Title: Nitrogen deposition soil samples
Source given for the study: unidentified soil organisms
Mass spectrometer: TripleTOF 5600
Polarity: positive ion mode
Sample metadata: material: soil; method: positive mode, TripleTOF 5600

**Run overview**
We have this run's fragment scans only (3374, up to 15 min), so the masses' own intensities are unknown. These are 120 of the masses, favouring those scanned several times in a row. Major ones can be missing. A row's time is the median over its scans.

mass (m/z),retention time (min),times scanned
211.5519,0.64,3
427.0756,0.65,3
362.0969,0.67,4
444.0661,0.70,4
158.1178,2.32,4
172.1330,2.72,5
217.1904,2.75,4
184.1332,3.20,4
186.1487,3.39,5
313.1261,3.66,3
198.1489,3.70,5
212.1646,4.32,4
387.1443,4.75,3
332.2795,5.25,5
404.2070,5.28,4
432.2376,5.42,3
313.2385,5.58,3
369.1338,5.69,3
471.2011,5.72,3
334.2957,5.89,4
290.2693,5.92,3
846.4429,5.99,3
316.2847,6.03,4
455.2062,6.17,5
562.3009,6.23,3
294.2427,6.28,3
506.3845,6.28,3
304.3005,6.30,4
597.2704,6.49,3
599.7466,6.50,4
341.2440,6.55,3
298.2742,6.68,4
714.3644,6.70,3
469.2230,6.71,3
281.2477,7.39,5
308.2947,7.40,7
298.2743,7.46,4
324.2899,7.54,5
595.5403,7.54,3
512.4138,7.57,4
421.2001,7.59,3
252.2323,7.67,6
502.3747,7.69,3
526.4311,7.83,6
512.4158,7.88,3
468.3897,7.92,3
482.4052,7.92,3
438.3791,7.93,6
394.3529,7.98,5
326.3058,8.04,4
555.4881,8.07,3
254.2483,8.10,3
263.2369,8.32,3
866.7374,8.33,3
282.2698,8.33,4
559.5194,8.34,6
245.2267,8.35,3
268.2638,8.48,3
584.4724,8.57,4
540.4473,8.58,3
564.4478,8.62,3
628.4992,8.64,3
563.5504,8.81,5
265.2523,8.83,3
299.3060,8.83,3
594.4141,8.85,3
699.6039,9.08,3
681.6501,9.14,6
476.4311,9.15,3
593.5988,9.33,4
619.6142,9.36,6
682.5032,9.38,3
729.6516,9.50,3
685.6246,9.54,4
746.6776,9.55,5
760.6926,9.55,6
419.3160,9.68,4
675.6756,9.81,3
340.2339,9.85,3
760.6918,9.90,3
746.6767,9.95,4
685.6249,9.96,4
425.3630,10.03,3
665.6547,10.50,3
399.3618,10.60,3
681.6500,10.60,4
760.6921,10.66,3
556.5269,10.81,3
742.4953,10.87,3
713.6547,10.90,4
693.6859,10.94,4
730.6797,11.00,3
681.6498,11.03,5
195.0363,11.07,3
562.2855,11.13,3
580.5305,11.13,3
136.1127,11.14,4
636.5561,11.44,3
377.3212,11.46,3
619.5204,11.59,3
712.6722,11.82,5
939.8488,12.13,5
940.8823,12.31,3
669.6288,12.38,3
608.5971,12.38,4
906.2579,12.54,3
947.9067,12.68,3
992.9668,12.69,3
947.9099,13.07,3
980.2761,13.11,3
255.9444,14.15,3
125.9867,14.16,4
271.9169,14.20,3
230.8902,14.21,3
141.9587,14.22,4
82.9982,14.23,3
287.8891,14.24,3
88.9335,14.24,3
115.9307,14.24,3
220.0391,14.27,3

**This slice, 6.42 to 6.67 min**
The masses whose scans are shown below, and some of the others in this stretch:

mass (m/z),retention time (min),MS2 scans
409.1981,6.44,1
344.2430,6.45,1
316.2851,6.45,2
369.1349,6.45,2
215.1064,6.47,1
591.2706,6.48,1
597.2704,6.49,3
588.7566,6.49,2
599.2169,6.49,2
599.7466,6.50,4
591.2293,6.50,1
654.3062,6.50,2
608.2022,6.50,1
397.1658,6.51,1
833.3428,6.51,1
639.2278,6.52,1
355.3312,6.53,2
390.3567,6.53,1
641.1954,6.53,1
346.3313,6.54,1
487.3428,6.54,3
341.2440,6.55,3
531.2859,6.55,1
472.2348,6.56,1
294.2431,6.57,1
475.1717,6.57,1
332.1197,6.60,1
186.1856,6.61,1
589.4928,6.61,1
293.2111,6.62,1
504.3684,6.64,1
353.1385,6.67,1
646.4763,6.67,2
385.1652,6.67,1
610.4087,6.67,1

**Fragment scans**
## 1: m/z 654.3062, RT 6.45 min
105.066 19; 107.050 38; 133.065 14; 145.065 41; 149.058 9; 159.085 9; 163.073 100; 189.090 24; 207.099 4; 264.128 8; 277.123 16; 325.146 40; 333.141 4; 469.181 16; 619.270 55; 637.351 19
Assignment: The ion is C39H44NO8+. A better scan would help confirm this. Confidence 0.93.
Fragment ions: 107.050: C7H7O+ | 133.065: C9H9O+ | 145.065: C10H9O+ | 189.090: C12H13O2+ | 277.123: C19H17O2+ | 469.181: C26H29O8+ | 619.270: C39H39O7+ loss of H2O + NH3

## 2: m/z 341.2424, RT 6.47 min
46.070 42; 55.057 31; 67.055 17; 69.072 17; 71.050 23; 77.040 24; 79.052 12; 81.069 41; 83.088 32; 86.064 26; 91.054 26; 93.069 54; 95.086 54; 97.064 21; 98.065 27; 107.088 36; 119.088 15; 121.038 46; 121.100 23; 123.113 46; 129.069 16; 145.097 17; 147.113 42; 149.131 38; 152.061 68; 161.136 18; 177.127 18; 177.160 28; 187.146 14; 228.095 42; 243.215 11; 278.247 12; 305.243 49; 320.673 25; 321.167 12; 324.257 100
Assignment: Fragments with one fitting formula: 95.086 C7H11+, 77.040 C6H5+, 71.050 C4H7O+, 67.055 C5H7+.

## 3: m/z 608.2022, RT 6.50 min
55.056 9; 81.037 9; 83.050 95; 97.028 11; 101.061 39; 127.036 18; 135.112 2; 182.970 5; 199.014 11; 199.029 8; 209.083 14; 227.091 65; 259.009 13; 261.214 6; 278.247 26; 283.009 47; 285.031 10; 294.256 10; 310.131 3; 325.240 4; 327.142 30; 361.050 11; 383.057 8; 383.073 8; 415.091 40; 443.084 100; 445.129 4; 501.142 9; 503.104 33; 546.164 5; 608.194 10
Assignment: Fragments with one fitting formula: 101.061 C5H9O2+, 55.056 C4H7+.

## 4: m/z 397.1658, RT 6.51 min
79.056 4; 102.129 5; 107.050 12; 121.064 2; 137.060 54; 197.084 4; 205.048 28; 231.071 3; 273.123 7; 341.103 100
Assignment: C23H25O6+; most likely C23H24O6 as [M+H]+. No structure assigned. Confidence 0.84.
Fragment ions: 107.050: C7H7O+ | 137.060: C8H9O2+ | 205.048: C11H9O4+ | 341.103: C19H17O6+ loss of C4H8

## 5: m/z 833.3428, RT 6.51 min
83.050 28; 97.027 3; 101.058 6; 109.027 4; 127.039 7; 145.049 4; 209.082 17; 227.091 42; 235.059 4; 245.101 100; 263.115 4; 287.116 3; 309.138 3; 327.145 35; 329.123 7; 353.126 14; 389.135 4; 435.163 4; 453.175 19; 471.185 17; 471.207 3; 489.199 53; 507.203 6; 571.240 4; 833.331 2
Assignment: Best ion formula, uncertain: C38H57O20+. Confidence 0.79.
Fragment ions: 83.050: C5H7O+ | 101.058: C5H9O2+ | 127.039: C6H7O3+ | 145.049: C6H9O4+ | 209.082: C11H13O4+ | 227.091: C11H15O5+ | 245.101: C11H17O6+ | 327.145: C16H23O7+ | 329.123: C15H21O8+ | 353.126: C17H21O8+ | 453.175: C22H29O10+ | 471.185: C22H31O11+ | 489.199: C22H33O12+ | 507.203: C22H35O13+

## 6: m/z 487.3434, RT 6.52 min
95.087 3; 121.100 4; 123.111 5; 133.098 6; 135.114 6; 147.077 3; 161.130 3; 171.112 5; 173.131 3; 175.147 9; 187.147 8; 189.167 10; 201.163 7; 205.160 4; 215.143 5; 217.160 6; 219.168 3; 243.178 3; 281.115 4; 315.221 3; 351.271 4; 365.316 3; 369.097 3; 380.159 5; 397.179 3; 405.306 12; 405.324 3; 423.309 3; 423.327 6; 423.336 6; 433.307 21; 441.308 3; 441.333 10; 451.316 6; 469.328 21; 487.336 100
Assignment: Losses from the precursor: CH2O2 + H2O to 423.327. Fragments with one fitting formula: 95.087 C7H11+.

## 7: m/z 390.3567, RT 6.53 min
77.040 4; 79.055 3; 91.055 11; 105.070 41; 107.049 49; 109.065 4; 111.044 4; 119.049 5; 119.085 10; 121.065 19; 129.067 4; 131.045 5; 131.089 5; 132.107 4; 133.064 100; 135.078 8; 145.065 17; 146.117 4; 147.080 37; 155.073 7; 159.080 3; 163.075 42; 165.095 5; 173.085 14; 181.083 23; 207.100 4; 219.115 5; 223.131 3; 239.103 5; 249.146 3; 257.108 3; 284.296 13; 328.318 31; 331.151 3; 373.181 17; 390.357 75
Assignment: Best ion formula, uncertain: C22H48NO4+.

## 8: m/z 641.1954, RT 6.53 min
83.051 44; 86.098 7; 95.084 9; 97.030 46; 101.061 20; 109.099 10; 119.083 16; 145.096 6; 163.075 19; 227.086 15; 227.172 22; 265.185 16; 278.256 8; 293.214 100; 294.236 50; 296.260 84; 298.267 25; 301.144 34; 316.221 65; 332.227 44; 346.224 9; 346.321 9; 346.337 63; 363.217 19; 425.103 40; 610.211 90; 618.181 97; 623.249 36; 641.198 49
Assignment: Fragments with one fitting formula: 145.096 C6H13N2O2+, 101.061 C5H9O2+, 86.098 C5H12N+.

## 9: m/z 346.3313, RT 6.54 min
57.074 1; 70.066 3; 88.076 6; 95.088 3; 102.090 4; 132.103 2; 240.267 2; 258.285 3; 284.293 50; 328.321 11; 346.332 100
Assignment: Tentatively 2-[2-(2-hydroxyethoxy)ethyl-tetradecylamino]ethanol, CCCCCCCCCCCCCCN(CCO)CCOCCO or a related isomer (C20H43NO3, [M+H]+). Confidence 0.63. Class: Organonitrogen compounds.
Fragment ions: 70.066: C4H8N+ | 88.076: C4H10NO+ | 102.090: C5H12NO+ | 284.293: C18H38NO+ loss of C2H6O2 | 328.321: C20H42NO2+ loss of H2O | 346.332: precursor

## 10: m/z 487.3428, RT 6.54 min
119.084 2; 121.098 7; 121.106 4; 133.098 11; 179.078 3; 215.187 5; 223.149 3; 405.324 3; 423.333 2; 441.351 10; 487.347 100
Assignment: The ion is C30H47O5+. A better scan would help confirm this.

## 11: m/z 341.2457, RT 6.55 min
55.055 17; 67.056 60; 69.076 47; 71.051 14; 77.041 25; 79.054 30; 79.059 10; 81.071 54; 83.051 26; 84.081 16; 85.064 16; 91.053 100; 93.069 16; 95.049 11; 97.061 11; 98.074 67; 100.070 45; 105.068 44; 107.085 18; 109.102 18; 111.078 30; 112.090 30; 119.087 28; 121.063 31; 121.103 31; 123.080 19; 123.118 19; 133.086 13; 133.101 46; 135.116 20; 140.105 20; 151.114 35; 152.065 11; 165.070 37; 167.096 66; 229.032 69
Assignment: Fragments with one fitting formula: 123.118 C9H15+, 121.103 C9H13+, 119.087 C9H11+, 109.102 C8H13+, 84.081 C5H10N+, 81.071 C6H9+, 79.054 C6H7+, 71.051 C4H7O+, 55.055 C4H7+.

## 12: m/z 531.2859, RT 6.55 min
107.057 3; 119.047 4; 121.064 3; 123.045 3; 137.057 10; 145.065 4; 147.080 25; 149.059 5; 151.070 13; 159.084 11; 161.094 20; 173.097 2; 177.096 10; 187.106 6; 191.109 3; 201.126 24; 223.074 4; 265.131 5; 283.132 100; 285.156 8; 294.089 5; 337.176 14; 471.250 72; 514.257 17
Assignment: Losses from the precursor: NH3 to 514.257. Formula candidates: C24H43N4O7S+ 0.24.

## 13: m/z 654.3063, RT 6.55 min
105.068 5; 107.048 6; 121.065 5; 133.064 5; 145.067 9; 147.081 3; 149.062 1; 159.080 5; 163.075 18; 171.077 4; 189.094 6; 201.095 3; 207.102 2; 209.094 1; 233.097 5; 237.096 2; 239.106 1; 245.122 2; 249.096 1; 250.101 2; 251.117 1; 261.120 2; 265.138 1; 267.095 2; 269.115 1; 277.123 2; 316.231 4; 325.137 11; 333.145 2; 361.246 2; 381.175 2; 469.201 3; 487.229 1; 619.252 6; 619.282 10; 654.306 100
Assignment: Best ion formula, uncertain: C39H44NO8+. Confidence 0.57.
Fragment ions: 107.048: C7H7O+ | 121.065: C8H9O+ | 133.064: C9H9O+ | 147.081: C10H11O+ | 159.080: C11H11O+ | 163.075: C10H11O2+ | 207.102: C12H15O3+ | 233.097: C17H13O+ | 237.096: C9H17O7+ | 239.106: C16H15O2+ | 249.096: C10H17O7+ | 269.115: C17H17O3+ | 277.123: C19H17O2+ | 469.201: C30H29O5+ | 654.306: precursor

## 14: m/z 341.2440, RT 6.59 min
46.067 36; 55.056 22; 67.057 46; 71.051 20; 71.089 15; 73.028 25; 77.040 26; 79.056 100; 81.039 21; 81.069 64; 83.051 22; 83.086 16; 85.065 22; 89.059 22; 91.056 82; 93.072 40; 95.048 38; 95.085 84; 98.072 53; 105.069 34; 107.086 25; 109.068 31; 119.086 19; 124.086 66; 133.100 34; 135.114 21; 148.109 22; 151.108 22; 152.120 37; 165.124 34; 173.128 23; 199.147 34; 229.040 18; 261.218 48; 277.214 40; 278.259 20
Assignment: Fragments with one fitting formula: 119.086 C9H11+, 107.086 C8H11+, 89.059 C4H9O2+, 83.086 C6H11+, 83.051 C5H7O+, 73.028 C3H5O2+, 46.067 C2H8N+.

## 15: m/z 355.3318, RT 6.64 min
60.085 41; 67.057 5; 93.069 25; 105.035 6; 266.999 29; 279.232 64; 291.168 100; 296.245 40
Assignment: Best ion formula, uncertain: C21H43N2O2+. Some main peaks are unassigned, so the spectrum may be mixed.

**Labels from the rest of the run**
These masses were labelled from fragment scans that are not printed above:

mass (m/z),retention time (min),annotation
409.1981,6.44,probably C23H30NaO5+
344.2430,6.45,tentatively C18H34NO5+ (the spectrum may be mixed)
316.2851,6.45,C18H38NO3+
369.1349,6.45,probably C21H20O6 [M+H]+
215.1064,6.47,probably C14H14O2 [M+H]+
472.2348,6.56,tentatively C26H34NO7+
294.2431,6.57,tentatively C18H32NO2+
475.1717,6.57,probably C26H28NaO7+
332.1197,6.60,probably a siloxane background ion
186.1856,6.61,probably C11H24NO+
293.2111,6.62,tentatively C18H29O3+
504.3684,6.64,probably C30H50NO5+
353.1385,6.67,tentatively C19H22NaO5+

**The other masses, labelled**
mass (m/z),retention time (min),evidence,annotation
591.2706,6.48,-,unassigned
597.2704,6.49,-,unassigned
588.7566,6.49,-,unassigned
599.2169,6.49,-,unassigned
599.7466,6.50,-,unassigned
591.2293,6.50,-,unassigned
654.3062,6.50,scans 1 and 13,probably C39H44NO8+
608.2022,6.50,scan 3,unassigned
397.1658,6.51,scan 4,probably C23H24O6 [M+H]+
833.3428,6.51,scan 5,tentatively C38H57O20+
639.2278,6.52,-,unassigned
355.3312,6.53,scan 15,tentatively C21H43N2O2+ (the spectrum may be mixed)
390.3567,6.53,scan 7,tentatively C22H48NO4+
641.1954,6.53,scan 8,unassigned
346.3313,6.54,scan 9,"tentatively 2-[2-(2-hydroxyethoxy)ethyl-tetradecylamino]ethanol or an isomer, C20H43NO3 [M+H]+, usually a lab contaminant"
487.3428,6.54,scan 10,probably C30H47O5+
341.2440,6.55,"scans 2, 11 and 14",unassigned
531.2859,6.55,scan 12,unassigned
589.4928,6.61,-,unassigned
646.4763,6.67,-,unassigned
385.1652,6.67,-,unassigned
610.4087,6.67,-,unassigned